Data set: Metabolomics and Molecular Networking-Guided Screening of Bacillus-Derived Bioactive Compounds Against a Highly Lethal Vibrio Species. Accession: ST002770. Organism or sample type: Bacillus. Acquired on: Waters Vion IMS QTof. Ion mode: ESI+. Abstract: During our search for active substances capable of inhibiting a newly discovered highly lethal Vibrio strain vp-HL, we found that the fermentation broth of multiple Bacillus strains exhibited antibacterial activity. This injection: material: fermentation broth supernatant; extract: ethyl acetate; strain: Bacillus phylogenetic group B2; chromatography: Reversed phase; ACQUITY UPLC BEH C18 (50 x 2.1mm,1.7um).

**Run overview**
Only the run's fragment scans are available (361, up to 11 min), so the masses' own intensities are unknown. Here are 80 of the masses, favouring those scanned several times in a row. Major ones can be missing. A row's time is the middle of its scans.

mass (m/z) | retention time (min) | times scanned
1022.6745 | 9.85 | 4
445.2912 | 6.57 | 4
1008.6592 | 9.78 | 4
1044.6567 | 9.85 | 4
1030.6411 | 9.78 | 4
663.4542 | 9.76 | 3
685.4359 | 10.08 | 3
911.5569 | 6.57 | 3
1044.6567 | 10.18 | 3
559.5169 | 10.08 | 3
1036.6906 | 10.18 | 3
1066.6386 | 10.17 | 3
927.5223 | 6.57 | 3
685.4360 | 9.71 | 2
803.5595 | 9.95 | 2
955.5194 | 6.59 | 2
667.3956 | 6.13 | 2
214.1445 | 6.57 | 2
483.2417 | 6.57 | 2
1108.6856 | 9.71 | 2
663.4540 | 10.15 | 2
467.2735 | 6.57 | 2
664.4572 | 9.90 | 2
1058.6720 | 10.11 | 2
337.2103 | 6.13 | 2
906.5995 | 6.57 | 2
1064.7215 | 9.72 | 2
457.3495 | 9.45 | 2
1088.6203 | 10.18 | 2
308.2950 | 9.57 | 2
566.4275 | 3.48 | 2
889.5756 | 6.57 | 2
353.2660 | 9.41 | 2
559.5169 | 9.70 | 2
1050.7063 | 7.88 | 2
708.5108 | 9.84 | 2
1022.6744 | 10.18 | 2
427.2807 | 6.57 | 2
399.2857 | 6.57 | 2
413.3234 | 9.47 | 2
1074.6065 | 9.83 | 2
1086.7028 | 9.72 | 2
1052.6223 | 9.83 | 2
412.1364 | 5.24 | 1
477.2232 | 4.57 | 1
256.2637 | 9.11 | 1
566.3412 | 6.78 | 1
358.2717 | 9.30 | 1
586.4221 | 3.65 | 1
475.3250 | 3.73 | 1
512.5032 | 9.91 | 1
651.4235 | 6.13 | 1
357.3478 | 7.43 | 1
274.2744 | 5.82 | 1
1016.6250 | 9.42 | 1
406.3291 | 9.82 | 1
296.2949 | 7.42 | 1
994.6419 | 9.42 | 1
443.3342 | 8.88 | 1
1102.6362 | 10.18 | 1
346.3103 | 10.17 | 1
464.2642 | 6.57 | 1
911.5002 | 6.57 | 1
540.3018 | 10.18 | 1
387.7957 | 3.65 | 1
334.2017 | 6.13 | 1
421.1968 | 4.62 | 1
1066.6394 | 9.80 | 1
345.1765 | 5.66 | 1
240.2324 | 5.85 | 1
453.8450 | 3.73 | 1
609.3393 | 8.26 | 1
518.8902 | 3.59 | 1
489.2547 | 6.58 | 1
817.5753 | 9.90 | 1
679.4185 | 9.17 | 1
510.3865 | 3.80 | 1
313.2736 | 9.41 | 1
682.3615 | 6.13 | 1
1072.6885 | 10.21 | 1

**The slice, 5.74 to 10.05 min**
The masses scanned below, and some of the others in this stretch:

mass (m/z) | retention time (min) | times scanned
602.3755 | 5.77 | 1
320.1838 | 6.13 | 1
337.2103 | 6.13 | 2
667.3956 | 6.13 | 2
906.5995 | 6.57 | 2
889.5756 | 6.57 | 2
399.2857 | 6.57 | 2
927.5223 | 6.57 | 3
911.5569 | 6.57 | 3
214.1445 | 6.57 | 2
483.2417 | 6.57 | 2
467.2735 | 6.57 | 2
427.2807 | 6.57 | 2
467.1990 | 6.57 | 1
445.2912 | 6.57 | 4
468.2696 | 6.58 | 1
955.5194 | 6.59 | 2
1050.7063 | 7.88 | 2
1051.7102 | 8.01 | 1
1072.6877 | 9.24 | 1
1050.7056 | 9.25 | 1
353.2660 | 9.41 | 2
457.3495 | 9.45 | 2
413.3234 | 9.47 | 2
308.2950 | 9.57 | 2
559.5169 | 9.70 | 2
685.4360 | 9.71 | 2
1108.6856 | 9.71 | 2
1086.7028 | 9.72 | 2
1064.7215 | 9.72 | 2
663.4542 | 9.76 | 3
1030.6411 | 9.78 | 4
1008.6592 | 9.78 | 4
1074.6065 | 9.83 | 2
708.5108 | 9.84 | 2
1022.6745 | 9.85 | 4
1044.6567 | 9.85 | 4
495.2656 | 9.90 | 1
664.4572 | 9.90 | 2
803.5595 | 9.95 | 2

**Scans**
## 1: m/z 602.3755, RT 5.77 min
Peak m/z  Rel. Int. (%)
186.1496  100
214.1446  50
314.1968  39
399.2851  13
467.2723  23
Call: No annotation.

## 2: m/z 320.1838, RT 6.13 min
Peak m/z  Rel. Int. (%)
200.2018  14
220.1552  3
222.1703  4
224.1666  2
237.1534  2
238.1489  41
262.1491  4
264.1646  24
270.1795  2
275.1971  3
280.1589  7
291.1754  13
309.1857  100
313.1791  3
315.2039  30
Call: Best ion formula, uncertain: C16H27NNaO4+. This ion alone may not settle the call. Much of the strong signal is not assigned to this ion.

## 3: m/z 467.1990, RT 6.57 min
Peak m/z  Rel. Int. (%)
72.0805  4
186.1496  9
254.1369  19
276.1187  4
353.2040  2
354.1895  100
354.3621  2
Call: Ranked ion formulas (unconfirmed): C17H31N4O11+, score 0.14.

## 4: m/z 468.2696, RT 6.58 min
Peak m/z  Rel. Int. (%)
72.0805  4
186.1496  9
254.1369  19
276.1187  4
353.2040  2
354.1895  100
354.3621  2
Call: Ranked ion formulas (unconfirmed): C23H38N3O7+, score 0.12.

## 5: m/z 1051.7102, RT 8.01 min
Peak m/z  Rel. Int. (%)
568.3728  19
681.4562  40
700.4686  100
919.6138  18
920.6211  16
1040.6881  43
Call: Best ion formula, uncertain: C54H96N7O13+. The selected precursor is its M+1 isotope peak.

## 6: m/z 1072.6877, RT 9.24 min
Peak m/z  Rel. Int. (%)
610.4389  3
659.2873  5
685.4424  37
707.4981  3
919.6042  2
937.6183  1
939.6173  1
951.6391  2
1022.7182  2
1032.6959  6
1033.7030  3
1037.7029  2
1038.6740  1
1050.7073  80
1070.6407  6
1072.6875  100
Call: Ion formula C54H95N7NaO13+; adduct and structure open. This ion alone may not settle the call.

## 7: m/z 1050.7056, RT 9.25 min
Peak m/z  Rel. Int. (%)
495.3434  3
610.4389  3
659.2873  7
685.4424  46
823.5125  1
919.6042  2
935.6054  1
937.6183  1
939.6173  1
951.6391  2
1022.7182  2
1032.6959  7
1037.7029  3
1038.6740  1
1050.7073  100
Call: Precursor loses H2O to 1032.6959. Assigned ions: 1032.6959 C54H94N7O12+, 685.4424 C39H61N2O8+, 659.2873 C27H43N6O13+, 610.4389 C28H60N5O9+. [M+H]+ of C54H95N7O13; a weak lead is CCC(C)CCCCCCCCCC1CC(=O)NC(CC(=O)O)C(=O)NC(CC(C)C)C(=O)NC(CC(C)C)C(=O)NC(C(C)C)C(=O)NC(CCC(=O)O)C(=O)NC(CC(C)C)C(=O)NC(CC(C)C)C(=O)O1 or something close to it. Class: Peptidomimetics.

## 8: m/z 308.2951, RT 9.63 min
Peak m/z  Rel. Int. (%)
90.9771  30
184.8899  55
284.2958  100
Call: Best ion formula, uncertain: C20H38NO+.

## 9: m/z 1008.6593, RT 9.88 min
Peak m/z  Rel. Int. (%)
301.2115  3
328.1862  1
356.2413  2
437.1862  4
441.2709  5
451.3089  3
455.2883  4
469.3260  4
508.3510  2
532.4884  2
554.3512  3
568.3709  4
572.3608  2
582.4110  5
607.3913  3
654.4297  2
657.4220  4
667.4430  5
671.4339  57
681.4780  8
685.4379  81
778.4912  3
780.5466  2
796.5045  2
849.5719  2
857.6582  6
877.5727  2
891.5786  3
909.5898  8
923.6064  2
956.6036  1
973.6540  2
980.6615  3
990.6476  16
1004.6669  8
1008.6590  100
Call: Precursor loses H2O to 990.6476. Fragments: 990.6476 C51H88N7O12+, 909.5898 C46H81N6O12+, 301.2115 C15H29N2O4+. [M+H]+ of C51H89N7O13; a weak lead is CC(C)CCCCCCCCC1CC(=O)NC(CCC(=O)O)C(=O)NC(CC(C)C)C(=O)NC(CC(C)C)C(=O)NC(C(C)C)C(=O)NC(CC(=O)O)C(=O)NC(CC(C)C)C(=O)NC(C(C)C)C(=O)O1 or something close to it.
Structure candidates for C51H89N7O13 [M+H]+, most likely first: 0.16 CC(C)CCCCCCCCC1CC(=O)NC(CCC(=O)O)C(=O)NC(CC(C)C)C(=O)NC(CC(C)C)C(=O)NC(C(C)C)C(=O)NC(CC(=O)O)C(=O)NC(CC(C)C)C(=O)NC(C(C)C)C(=O)O1; 0.84 none of these

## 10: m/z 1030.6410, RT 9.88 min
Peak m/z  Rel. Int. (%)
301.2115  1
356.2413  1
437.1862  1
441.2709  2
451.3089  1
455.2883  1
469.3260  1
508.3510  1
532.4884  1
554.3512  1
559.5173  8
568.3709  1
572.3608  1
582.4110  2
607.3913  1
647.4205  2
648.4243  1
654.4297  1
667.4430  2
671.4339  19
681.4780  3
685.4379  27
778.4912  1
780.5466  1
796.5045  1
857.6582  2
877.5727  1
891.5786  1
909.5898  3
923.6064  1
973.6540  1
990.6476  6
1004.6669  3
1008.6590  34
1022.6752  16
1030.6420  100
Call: Elutes with scan 9, and the two masses fit one molecule, C51H89N7O13, as [M+H]+ there and [M+Na]+ here. So this ion is probably C51H89N7NaO13+.

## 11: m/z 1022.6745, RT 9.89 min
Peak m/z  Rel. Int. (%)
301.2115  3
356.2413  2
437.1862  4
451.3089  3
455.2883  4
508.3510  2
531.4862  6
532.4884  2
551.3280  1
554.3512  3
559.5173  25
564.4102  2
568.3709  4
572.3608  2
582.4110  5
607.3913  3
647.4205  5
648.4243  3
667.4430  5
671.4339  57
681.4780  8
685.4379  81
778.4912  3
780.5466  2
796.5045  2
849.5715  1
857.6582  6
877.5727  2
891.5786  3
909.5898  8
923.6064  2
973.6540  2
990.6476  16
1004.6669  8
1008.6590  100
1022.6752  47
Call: Precursor loses CH4O to 990.6476. Fragment formulas: 1008.6590 C51H90N7O13+, 990.6476 C51H88N7O12+. [M+H]+ of C52H91N7O13; a weak lead is COC(=O)CC1NC(=O)C(C(C)C)NC(=O)C(CC(C)C)NC(=O)C(CC(C)C)NC(=O)C(CCC(=O)O)NC(=O)CC(CCCCCCCCC(C)C)OC(=O)C(C(C)C)NC(=O)C(CC(C)C)NC1=O or something close to it.

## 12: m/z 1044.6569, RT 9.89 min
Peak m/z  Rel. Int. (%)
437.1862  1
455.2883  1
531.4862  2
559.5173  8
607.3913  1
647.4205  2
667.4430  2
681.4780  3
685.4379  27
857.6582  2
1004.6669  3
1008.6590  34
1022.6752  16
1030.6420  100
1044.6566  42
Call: Appears at about the same time as scan 11, and the two masses fit one molecule, C52H91N7O13, as [M+H]+ there and [M+Na]+ here. The ion is then C52H91N7NaO13+.

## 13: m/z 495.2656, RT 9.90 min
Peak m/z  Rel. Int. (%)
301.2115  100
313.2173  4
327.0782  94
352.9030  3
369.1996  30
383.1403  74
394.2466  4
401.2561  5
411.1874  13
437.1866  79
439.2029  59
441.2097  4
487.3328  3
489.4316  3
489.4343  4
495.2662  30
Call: Precursor loses C4H8 to 439.2029. Peaks explained: 437.1866 C26H30O4P+, 327.0782 C18H16O4P+. C30H40O4P+; most likely C30H39O4P as [M+H]+. No structure assigned.
Structure candidates for C30H39O4P [M+H]+, most likely first: 0.38 tris(4-tert-butylphenyl) phosphate, CC(C)(C)c1ccc(OP(=O)(Oc2ccc(C(C)(C)C)cc2)Oc2ccc(C(C)(C)C)cc2)cc1; 0.31 Tris(tert-butylphenyl) phosphate, CC(C)(C)c1ccccc1OP(=O)(Oc1ccccc1C(C)(C)C)Oc1ccccc1C(C)(C)C; 0.31 none of these

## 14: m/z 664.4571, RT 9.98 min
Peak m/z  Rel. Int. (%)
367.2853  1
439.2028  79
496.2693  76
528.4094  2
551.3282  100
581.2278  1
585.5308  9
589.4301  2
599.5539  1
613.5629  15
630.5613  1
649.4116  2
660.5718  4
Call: Best ion formula, uncertain: C42H64O4P+. The selected precursor is its M+1 isotope peak.

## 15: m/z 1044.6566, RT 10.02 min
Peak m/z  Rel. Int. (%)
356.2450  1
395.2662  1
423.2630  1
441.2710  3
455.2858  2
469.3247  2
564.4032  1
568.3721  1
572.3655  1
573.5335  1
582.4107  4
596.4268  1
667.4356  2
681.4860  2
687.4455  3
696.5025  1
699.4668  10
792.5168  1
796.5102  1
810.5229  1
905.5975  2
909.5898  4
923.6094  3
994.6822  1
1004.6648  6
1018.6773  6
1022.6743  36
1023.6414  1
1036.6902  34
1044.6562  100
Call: Appears at about the same time as scan 11, and the two masses fit one molecule, C52H91N7O13, as [M+H]+ there and [M+Na]+ here. So this ion is probably C52H91N7NaO13+.

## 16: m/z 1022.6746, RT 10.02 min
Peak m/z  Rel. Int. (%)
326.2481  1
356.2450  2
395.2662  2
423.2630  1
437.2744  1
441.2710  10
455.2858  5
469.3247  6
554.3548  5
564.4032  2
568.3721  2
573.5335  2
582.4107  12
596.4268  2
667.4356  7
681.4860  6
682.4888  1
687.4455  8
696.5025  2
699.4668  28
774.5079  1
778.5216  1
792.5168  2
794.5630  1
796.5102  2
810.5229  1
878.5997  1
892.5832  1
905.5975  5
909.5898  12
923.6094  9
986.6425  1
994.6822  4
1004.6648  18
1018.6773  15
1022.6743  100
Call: Precursor loses H2O to 1004.6648, CO to 994.6822. Peaks explained: 1004.6648 C52H90N7O12+, 994.6822 C51H92N7O12+, 796.5102 C40H70N5O11+, 423.2630 C26H35N2O3+. [M+H]+ of C52H91N7O13; a weak lead is CC(C)CCCCCCCCCC1CC(=O)NC(CC(=O)O)C(=O)NC(CC(C)C)C(=O)NC(CC(C)C)C(=O)NC(C(C)C)C(=O)NC(C(C)C)C(=O)NC(CCC(=O)O)C(=O)NC(CC(C)C)C(=O)O1 or something close to it. Class: Peptidomimetics.

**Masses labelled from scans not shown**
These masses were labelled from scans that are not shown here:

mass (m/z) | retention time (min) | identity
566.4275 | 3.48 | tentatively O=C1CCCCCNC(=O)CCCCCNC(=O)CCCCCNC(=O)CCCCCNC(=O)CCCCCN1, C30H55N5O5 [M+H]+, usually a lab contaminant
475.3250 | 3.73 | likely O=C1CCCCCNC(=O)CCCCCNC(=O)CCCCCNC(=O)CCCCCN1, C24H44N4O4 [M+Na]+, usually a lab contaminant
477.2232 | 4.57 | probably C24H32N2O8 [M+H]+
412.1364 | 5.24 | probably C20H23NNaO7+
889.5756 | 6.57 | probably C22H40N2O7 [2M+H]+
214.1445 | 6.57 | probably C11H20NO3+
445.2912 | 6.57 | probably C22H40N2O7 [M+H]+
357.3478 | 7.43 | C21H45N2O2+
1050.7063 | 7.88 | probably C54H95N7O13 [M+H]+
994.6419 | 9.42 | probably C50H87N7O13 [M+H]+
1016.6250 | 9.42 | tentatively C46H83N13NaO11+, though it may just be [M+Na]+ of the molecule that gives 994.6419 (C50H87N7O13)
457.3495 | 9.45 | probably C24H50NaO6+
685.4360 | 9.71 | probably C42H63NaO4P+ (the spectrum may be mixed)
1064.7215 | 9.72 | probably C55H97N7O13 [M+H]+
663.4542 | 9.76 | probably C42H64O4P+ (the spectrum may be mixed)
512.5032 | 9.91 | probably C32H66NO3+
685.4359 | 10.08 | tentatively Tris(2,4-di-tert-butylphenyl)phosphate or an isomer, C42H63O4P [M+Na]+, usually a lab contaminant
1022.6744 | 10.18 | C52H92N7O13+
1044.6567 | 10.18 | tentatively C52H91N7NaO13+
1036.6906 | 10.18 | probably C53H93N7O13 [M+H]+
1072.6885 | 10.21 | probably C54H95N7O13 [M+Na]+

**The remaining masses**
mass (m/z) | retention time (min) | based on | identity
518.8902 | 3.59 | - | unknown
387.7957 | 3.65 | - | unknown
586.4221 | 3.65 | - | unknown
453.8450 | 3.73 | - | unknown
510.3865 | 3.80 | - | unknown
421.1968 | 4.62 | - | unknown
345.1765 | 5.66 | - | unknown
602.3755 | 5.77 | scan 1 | unknown
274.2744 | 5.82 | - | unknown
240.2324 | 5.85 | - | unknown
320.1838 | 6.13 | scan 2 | tentatively C16H27NNaO4+ (the spectrum may be mixed)
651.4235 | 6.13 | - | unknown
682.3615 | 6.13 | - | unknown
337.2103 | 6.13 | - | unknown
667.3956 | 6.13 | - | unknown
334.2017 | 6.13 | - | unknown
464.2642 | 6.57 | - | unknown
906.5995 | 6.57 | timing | probably [2M+NH4]+ of the molecule that gives 889.5756 (C22H40N2O7)
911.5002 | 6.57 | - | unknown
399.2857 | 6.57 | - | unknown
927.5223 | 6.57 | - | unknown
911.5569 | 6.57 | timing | probably [2M+Na]+ of the molecule that gives 445.2912 (C22H40N2O7)
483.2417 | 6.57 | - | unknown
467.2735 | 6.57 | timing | probably [M+Na]+ of the molecule that gives 445.2912 (C22H40N2O7)
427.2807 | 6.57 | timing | probably [M+H-H2O]+ of the molecule that gives 445.2912 (C22H40N2O7)
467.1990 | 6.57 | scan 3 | unknown
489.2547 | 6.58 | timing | probably [M+2Na-H]+ of the molecule that gives 445.2912 (C22H40N2O7)
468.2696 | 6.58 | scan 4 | unknown
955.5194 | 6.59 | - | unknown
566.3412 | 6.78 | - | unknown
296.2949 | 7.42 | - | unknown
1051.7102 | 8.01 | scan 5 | perhaps an isotope peak of C54H96N7O13+
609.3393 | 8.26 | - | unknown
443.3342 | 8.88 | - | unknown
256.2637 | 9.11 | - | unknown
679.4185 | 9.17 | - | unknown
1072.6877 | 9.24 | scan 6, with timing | probably [M+Na]+ of the molecule that gives 1050.7056 (C54H95N7O13)
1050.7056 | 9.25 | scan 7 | tentatively CCC(C)CCCCCCCCCC1CC(=O)NC(CC(=O)O)C(=O)NC(CC(C)C)C(=O)NC(CC(C)C)C(=O)NC(C(C)C)C(=O)NC(CCC(=O)O)C(=O)NC(CC(C)C)C(=O)NC(CC(C)C)C(=O)O1 or an isomer, C54H95N7O13 [M+H]+
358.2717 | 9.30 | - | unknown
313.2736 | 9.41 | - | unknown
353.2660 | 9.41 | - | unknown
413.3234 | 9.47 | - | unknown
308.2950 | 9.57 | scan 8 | tentatively C20H38NO+
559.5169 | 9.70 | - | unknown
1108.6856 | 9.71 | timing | probably [M+2Na-H]+ of the molecule that gives 1064.7215 (C55H97N7O13)
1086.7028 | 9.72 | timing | probably [M+Na]+ of the molecule that gives 1064.7215 (C55H97N7O13)
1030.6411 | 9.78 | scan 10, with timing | probably [M+Na]+ of the molecule that gives 1008.6592 (C51H89N7O13)
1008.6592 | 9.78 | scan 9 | tentatively CC(C)CCCCCCCCC1CC(=O)NC(CCC(=O)O)C(=O)NC(CC(C)C)C(=O)NC(CC(C)C)C(=O)NC(C(C)C)C(=O)NC(CC(=O)O)C(=O)NC(CC(C)C)C(=O)NC(C(C)C)C(=O)O1 or an isomer, C51H89N7O13 [M+H]+
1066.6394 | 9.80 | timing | probably [M+2Na-H]+ of the molecule that gives 1022.6745 (C52H91N7O13)
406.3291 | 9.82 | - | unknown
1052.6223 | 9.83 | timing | probably [M+2Na-H]+ of the molecule that gives 1008.6592 (C51H89N7O13)
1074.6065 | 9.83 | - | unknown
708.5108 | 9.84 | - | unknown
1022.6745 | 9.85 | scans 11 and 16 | tentatively COC(=O)CC1NC(=O)C(C(C)C)NC(=O)C(CC(C)C)NC(=O)C(CC(C)C)NC(=O)C(CCC(=O)O)NC(=O)CC(CCCCCCCCC(C)C)OC(=O)C(C(C)C)NC(=O)C(CC(C)C)NC1=O or an isomer, C52H91N7O13 [M+H]+
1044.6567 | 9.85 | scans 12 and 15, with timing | probably [M+Na]+ of the molecule that gives 1022.6745 (C52H91N7O13)
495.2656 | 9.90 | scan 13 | probably C30H39O4P [M+H]+
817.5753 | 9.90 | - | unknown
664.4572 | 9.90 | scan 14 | perhaps an isotope peak of C42H64O4P+
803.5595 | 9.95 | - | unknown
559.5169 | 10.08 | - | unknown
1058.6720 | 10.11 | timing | probably [M+Na]+ of the molecule that gives 1036.6906 (C53H93N7O13)
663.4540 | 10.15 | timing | probably [M+H]+ of the molecule that gives 685.4359 (tentatively Tris(2,4-di-tert-butylphenyl)phosphate or an isomer), usually a lab contaminant
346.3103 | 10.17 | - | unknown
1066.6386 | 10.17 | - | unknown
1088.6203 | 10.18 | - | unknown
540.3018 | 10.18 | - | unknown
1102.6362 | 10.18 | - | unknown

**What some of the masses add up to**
- At 6.57 min, 2 masses probably come from one molecule, C22H40N2O7: 889.5756 [2M+H]+ and 906.5995 [2M+NH4]+.
- At 6.57 min, 5 masses probably come from one molecule, C22H40N2O7: 445.2912 [M+H]+, 467.2735 [M+Na]+, 427.2807 [M+H-H2O]+, 489.2547 [M+2Na-H]+ and 911.5569 [2M+Na]+.
- At 9.25 min, 2 masses probably come from one molecule, tentatively CCC(C)CCCCCCCCCC1CC(=O)NC(CC(=O)O)C(=O)NC(CC(C)C)C(=O)NC(CC(C)C)C(=O)NC(C(C)C)C(=O)NC(CCC(=O)O)C(=O)NC(CC(C)C)C(=O)NC(CC(C)C)C(=O)O1 or an isomer (C54H95N7O13): 1050.7056 [M+H]+ and 1072.6877 [M+Na]+.
- At 9.72 min, 3 masses probably come from one molecule, C55H97N7O13: 1064.7215 [M+H]+, 1086.7028 [M+Na]+ and 1108.6856 [M+2Na-H]+.
- At 9.78 min, 3 masses probably come from one molecule, tentatively CC(C)CCCCCCCCC1CC(=O)NC(CCC(=O)O)C(=O)NC(CC(C)C)C(=O)NC(CC(C)C)C(=O)NC(C(C)C)C(=O)NC(CC(=O)O)C(=O)NC(CC(C)C)C(=O)NC(C(C)C)C(=O)O1 or an isomer (C51H89N7O13): 1008.6592 [M+H]+, 1030.6411 [M+Na]+ and 1052.6223 [M+2Na-H]+.
- At 9.85 min, 3 masses probably come from one molecule, tentatively COC(=O)CC1NC(=O)C(C(C)C)NC(=O)C(CC(C)C)NC(=O)C(CC(C)C)NC(=O)C(CCC(=O)O)NC(=O)CC(CCCCCCCCC(C)C)OC(=O)C(C(C)C)NC(=O)C(CC(C)C)NC1=O or an isomer (C52H91N7O13): 1022.6745 [M+H]+, 1044.6567 [M+Na]+ and 1066.6394 [M+2Na-H]+.
- At 10.08 min, 2 masses probably come from one molecule, tentatively Tris(2,4-di-tert-butylphenyl)phosphate or an isomer (C42H63O4P), usually a lab contaminant: 685.4359 [M+Na]+ and 663.4540 [M+H]+.
- At 10.18 min, 2 masses probably come from one molecule, C53H93N7O13: 1036.6906 [M+H]+ and 1058.6720 [M+Na]+.